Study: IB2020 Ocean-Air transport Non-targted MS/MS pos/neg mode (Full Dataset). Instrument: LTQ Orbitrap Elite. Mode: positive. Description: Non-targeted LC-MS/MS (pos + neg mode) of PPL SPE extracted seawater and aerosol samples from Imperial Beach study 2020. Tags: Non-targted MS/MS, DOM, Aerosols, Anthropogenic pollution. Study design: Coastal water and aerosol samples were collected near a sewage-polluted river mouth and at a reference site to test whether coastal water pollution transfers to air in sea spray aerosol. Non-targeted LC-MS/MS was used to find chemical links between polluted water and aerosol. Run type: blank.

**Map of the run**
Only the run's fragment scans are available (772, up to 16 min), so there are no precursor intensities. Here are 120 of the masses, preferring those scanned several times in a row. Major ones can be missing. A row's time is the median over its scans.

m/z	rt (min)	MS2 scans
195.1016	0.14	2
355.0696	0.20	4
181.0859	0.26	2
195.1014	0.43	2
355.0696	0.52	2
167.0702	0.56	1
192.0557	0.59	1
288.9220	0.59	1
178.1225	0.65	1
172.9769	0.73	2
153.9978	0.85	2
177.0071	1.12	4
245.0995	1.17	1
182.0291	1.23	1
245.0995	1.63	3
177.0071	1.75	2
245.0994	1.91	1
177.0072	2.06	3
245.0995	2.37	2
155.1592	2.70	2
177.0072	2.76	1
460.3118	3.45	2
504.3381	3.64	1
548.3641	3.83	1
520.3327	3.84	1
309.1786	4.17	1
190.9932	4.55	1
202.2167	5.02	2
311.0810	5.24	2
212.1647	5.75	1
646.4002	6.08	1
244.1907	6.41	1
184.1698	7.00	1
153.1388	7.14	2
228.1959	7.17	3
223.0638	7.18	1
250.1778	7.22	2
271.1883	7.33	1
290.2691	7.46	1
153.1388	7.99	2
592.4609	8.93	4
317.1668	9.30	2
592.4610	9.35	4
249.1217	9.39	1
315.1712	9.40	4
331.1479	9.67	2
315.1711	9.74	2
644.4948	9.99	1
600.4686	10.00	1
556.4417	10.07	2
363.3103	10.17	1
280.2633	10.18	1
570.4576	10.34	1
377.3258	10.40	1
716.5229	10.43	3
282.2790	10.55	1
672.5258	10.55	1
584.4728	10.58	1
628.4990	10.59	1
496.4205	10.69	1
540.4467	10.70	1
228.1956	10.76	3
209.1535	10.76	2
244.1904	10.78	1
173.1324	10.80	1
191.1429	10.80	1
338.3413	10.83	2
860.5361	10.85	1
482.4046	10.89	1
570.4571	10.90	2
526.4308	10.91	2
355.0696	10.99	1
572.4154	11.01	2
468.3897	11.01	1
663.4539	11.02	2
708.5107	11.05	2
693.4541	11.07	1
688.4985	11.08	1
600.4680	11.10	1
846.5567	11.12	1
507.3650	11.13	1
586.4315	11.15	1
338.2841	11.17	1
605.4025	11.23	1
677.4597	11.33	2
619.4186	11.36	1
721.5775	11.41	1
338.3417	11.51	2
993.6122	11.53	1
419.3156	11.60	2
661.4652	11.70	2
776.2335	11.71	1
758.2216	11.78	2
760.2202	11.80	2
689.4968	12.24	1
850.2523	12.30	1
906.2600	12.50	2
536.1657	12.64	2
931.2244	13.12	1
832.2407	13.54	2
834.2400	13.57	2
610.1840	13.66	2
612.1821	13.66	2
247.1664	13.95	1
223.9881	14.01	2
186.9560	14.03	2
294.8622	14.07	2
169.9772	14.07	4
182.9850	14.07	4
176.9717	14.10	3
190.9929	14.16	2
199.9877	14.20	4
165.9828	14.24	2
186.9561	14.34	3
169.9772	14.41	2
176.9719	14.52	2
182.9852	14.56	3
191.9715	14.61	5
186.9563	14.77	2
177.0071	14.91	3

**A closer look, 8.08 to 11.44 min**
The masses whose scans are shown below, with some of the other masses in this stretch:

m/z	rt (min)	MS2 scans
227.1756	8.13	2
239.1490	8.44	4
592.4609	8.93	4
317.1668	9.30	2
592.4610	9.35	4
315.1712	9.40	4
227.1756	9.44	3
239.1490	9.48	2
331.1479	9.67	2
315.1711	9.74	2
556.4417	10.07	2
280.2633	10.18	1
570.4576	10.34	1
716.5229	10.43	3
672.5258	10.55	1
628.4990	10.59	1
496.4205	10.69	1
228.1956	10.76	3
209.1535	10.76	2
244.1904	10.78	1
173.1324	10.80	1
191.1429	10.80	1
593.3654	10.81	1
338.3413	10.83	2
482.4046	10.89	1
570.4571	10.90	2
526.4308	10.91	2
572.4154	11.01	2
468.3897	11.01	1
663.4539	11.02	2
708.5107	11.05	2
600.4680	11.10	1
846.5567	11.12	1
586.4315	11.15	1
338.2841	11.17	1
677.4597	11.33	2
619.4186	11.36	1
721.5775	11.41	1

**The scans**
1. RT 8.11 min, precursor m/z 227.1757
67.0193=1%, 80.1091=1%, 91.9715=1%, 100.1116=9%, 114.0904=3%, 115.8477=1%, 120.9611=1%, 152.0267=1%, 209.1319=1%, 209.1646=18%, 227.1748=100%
Ion C12H23N2O2+, likely [M+H]+ of C12H22N2O2; structure open.
Fragment ions: 227.1748 = C12H23N2O2+ precursor; 209.1646 = C12H21N2O+ loss of H2O; 114.0904 = C6H12NO+; 100.1116 = C6H14N+
Ranked candidates for C12H22N2O2 [M+H]+: 1,8-diazacyclotetradeca-7,14-diene-7,14-diol, OC1=NCCCCCC(O)=NCCCCC1: 0.24; 1,8-diazacyclotetradecane-2,7-dione, O=C1CCCCC(=O)NCCCCCCN1: 0.11; 6-(3,4,5,6-tetrahydro-2H-azepin-7-ylamino)hexanoic acid, O=C(O)CCCCCNC1=NCCCCC1: 0.06; other: 0.59

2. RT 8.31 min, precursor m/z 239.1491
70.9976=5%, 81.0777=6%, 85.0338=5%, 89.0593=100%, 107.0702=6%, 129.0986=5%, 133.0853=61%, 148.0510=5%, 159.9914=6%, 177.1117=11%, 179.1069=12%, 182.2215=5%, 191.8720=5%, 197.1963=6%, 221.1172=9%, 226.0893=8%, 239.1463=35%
[M+H]+ of C10H22O6; a weak lead is pentaethylene glycol, OCCOCCOCCOCCOCCO or something close to it. A better scan would help confirm this.
Fragment ions: 239.1463 = C10H23O6+ precursor; 177.1117 = C8H17O4+ loss of C2H6O2; 133.0853 = C6H13O3+; 107.0702 = C4H11O3+; 89.0593 = C4H9O2+
Ranked candidates for C10H22O6 [M+H]+: pentaethylene glycol, OCCOCCOCCOCCOCCO: 0.38; other: 0.62

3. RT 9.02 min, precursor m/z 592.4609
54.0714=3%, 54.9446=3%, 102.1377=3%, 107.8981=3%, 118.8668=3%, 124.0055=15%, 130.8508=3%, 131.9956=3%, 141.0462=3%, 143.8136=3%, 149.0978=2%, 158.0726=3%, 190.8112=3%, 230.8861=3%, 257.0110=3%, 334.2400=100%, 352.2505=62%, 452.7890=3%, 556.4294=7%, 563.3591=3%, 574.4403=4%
Ion C32H66NO6S+, likely [M+H]+ of C32H65NO6S; structure open. Likely class: Fatty Acyls. A better scan would help confirm this.
Fragment ions: 352.2505 = C17H38NO4S+; 334.2400 = C17H36NO3S+; 124.0055 = C2H6NO3S+
Ranked candidates for C32H65NO6S [M+H]+: CC(C)CCCCCCCCCCCC(O)C(CS(=O)(=O)O)NC(=O)C(O)CCCCCCCCCCC(C)C: 0.19; CCCCCCCCCCCCCCC(O)C(CS(=O)(=O)O)NC(=O)C(O)CCCCCCCCCCCCC: 0.03; other: 0.78

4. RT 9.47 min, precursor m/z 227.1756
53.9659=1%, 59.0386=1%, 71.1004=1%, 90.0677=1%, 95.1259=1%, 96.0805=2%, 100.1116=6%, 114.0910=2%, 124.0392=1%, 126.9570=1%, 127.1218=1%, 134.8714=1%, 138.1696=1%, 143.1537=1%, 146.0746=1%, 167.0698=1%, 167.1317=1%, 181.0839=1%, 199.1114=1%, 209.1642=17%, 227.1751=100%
Ion C12H23N2O2+, likely [M+H]+ of C12H22N2O2; structure open.
Fragment ions: 227.1751 = C12H23N2O2+ precursor; 209.1642 = C12H21N2O+ loss of H2O; 127.1218 = C7H15N2+; 114.0910 = C6H12NO+; 100.1116 = C6H14N+; 96.0805 = C6H10N+
Ranked candidates for C12H22N2O2 [M+H]+: 1,8-diazacyclotetradeca-7,14-diene-7,14-diol, OC1=NCCCCCC(O)=NCCCCC1: 0.24; 1,8-diazacyclotetradecane-2,7-dione, O=C1CCCCC(=O)NCCCCCCN1: 0.11; 6-(3,4,5,6-tetrahydro-2H-azepin-7-ylamino)hexanoic acid, O=C(O)CCCCCNC1=NCCCCC1: 0.06; other: 0.59

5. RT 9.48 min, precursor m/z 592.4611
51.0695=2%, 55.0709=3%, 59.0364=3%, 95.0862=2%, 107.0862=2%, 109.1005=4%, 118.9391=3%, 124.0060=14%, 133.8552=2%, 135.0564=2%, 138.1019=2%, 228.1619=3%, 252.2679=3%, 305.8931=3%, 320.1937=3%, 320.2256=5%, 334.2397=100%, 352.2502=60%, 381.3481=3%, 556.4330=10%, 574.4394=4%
Ion C32H66NO6S+, likely [M+H]+ of C32H65NO6S; structure open. Likely class: Fatty Acyls.
Fragment ions: 352.2502 = C17H38NO4S+; 334.2397 = C17H36NO3S+; 124.0060 = C2H6NO3S+; 109.1005 = C8H13+
Ranked candidates for C32H65NO6S [M+H]+: CC(C)CCCCCCCCCCCC(O)C(CS(=O)(=O)O)NC(=O)C(O)CCCCCCCCCCC(C)C: 0.23; CCCCCCCCCCCCCCC(O)C(CS(=O)(=O)O)NC(=O)C(O)CCCCCCCCCCCCC: 0.03; other: 0.74

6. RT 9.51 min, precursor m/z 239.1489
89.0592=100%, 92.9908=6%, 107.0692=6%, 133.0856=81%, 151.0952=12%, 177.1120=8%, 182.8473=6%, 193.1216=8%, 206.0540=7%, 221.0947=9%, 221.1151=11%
Candidate ion formulas, none certain: C10H23O6+, score 0.81. The first would be C10H22O6 as [M+H]+. Under C10H23O6+: fragments: 177.1120 C8H17O4+, 151.0952 C6H15O4+, 133.0856 C6H13O3+, 107.0692 C4H11O3+, 89.0592 C4H9O2+. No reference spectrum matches.

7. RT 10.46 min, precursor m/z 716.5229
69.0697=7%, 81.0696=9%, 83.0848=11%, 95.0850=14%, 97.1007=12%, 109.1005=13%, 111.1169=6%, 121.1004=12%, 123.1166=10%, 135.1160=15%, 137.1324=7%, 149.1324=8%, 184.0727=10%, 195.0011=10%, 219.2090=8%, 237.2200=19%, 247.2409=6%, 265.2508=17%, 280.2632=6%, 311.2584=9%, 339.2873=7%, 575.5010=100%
Composition C39H75NO8P+; not identified further. Likely class: Glycerophospholipids.
Fragment ions: 575.5010 = C37H67O4+; 339.2873 = C21H39O3+; 280.2632 = C18H34NO+; 265.2508 = C18H33O+; 247.2409 = C18H31+; 237.2200 = C16H29O+; 219.2090 = C16H27+; 184.0727 = C5H15NO4P+; 149.1324 = C11H17+; 137.1324 = C10H17+; 135.1160 = C10H15+; 123.1166 = C9H15+; 121.1004 = C9H13+; 111.1169 = C8H15+; 109.1005 = C8H13+; 97.1007 = C7H13+; 95.0850 = C7H11+; 83.0848 = C6H11+; 81.0696 = C6H9+; 69.0697 = C5H9+

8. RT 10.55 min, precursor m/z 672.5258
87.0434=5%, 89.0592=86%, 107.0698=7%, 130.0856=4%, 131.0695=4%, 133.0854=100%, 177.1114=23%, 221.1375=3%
Ion C34H74NO11+, likely [M+NH4]+ of C34H70O11; structure open. Likely class: Organooxygen compounds.
Fragment ions: 177.1114 = C8H17O4+; 133.0854 = C6H13O3+; 107.0698 = C4H11O3+; 89.0592 = C4H9O2+; 87.0434 = C4H7O2+
Ranked candidates for C34H70O11 [M+NH4]+: CCCCCCCCCCCCCCOCCOCCOCCOCCOCCOCCOCCOCCOCCOCCO: 0.28; CCCCCCCCCCCCC(C)OCCOCCOCCOCCOCCOCCOCCOCCOCCOCCO (in silico): 0.05; other: 0.67

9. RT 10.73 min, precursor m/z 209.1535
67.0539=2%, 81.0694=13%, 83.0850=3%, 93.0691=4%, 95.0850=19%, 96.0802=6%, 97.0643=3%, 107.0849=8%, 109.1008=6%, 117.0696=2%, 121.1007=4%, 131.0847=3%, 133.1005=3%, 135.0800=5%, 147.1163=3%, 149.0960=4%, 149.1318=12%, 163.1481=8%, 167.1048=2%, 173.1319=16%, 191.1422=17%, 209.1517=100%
Composition C13H21O2+; not identified further.
Fragment ions: 209.1517 = C13H21O2+ precursor; 191.1422 = C13H19O+ loss of H2O; 173.1319 = C13H17+ loss of 2 H2O; 163.1481 = C12H19+ loss of CH2O2; 149.1318 = C11H17+ loss of C2H4O2; 149.0960 = C10H13O+ loss of C3H8O; 147.1163 = C11H15+ loss of C2H6O2; 135.0800 = C9H11O+ loss of C4H10O; 133.1005 = C10H13+ loss of C3H8O2; 131.0847 = C10H11+; 121.1007 = C9H13+ loss of C4H8O2; 109.1008 = C8H13+; 107.0849 = C8H11+; 97.0643 = C6H9O+; 95.0850 = C7H11+; 93.0691 = C7H9+; 83.0850 = C6H11+; 81.0694 = C6H9+; 67.0539 = C5H7+

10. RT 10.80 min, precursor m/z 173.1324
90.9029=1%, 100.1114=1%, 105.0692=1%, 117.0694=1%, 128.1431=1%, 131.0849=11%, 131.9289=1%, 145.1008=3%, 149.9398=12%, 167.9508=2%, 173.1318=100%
Composition C13H17+; not identified further.

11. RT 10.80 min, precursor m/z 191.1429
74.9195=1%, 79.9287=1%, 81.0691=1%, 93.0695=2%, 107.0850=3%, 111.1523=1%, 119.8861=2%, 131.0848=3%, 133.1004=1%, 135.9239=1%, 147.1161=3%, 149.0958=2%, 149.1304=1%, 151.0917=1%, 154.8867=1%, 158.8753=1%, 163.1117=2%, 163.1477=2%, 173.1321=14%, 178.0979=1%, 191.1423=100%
Composition C13H19O+; not identified further.
Fragment ions: 191.1423 = C13H19O+ precursor; 173.1321 = C13H17+ loss of H2O; 163.1477 = C12H19+ loss of CO; 163.1117 = C11H15O+ loss of C2H4; 149.0958 = C10H13O+ loss of C3H6; 147.1161 = C11H15+ loss of C2H4O; 133.1004 = C10H13+ loss of C3H6O; 131.0848 = C10H11+ loss of C3H8O; 107.0850 = C8H11+ loss of C5H8O; 93.0695 = C7H9+ loss of C6H10O; 81.0691 = C6H9+
Ranked candidates for C13H18O [M+H]+: 1,9-dimethyl-5-methylidenebicyclo[4.3.1]dec-8-en-3-one, C=C1CC(=O)CC2(C)CC1CC=C2C: 0.08; C=C1C=CC(C)C(C=CC=O)C1(C)C: 0.07; 2-ethenyl-4,6,6-trimethylspiro[2.5]oct-4-en-8-one, C=CC1CC12C(=O)CC(C)(C)C=C2C: 0.05; other: 0.80

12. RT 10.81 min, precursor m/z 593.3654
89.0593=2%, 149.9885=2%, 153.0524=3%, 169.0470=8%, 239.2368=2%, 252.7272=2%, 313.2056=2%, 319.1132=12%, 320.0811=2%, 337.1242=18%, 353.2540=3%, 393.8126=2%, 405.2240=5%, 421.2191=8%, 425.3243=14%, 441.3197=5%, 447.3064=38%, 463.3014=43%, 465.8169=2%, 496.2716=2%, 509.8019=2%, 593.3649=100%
Ion formula probably C31H54NaO9+.
Fragment ions: 593.3649 = C31H54NaO9+ precursor; 447.3064 = C25H44NaO5+; 441.3197 = C25H45O6+; 425.3243 = C25H45O5+; 421.2191 = C21H34NaO7+; 405.2240 = C21H34NaO6+; 337.1242 = C15H22NaO7+; 319.1132 = C15H20NaO6+; 239.2368 = C16H31O+; 169.0470 = C6H10NaO4+; 153.0524 = C6H10NaO3+

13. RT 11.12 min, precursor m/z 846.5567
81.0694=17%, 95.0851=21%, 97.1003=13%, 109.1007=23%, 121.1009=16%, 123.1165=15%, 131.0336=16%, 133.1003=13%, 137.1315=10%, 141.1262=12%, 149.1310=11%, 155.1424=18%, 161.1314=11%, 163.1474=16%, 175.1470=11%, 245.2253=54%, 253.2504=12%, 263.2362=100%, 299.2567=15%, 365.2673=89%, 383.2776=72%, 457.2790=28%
By mass alone: 163.1474 C12H19+, 161.1314 C12H17+, 155.1424 C10H19O+, 137.1315 C10H17+, 133.1003 C10H13+, 123.1165 C9H15+, 121.1009 C9H13+, 109.1007 C8H13+, 97.1003 C7H13+, 95.0851 C7H11+, 81.0694 C6H9+. Formula: undetermined. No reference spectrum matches.

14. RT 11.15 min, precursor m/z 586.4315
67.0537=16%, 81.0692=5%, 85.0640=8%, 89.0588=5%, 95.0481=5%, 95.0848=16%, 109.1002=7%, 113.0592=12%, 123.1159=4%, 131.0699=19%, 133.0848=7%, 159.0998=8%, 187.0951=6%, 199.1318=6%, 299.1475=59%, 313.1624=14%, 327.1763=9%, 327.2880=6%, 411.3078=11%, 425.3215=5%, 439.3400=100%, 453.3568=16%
Ion formula probably C32H60NO8+.
Fragment ions: 453.3568 = C27H49O5+; 439.3400 = C26H47O5+; 411.3078 = C24H43O5+; 327.2880 = C20H39O3+; 313.1624 = C16H25O6+; 299.1475 = C15H23O6+; 199.1318 = C11H19O3+; 187.0951 = C9H15O4+; 159.0998 = C8H15O3+; 131.0699 = C6H11O3+; 123.1159 = C9H15+; 113.0592 = C6H9O2+; 109.1002 = C8H13+; 95.0848 = C7H11+; 95.0481 = C6H7O+; 85.0640 = C5H9O+; 81.0692 = C6H9+; 67.0537 = C5H7+

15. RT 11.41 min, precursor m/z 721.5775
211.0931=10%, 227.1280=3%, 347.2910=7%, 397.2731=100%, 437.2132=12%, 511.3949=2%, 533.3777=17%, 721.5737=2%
Ion formula probably C42H82NaO5S+. Another ion of the same compound would help confirm this.
Fragment ions: 721.5737 = C42H82NaO5S+ precursor; 397.2731 = C21H42NaO3S+; 347.2910 = C21H40NaO2+; 211.0931 = C9H16NaO4+

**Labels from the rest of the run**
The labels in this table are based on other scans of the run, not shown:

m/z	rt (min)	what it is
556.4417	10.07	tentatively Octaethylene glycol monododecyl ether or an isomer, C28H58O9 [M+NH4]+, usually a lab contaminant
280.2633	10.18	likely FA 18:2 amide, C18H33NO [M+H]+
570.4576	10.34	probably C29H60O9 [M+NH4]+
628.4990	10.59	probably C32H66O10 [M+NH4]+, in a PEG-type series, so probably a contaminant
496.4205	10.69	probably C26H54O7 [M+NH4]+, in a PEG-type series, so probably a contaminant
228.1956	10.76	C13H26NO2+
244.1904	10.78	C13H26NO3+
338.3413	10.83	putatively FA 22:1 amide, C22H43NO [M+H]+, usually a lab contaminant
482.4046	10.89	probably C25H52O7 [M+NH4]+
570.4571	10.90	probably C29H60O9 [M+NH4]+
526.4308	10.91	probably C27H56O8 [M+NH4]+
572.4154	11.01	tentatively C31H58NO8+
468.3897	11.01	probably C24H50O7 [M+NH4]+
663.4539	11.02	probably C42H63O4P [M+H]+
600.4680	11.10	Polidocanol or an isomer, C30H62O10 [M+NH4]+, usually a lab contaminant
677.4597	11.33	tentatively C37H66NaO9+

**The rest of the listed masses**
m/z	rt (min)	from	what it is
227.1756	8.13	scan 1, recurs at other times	probably C12H22N2O2 [M+H]+ (perhaps background, or a peak's tail)
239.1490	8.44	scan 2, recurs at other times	tentatively pentaethylene glycol or an isomer, C10H22O6 [M+H]+, usually a lab contaminant (perhaps background, or a peak's tail)
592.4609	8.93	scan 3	probably C32H65NO6S [M+H]+
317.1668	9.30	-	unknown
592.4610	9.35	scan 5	probably C32H65NO6S [M+H]+
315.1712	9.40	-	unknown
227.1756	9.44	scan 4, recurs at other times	probably C12H22N2O2 [M+H]+ (perhaps background, or a peak's tail)
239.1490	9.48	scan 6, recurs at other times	unknown (perhaps background, or a peak's tail)
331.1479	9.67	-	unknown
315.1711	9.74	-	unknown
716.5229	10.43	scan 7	C39H75NO8P+
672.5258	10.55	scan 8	probably C34H70O11 [M+NH4]+, in a PEG-type series, so probably a contaminant
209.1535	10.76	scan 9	C13H21O2+
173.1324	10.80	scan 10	probably C13H17+
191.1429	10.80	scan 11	C13H19O+
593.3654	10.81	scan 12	tentatively C31H54NaO9+
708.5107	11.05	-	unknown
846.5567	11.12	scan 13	unknown
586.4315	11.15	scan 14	tentatively C32H60NO8+
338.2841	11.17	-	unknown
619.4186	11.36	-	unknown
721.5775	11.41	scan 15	tentatively C42H82NaO5S+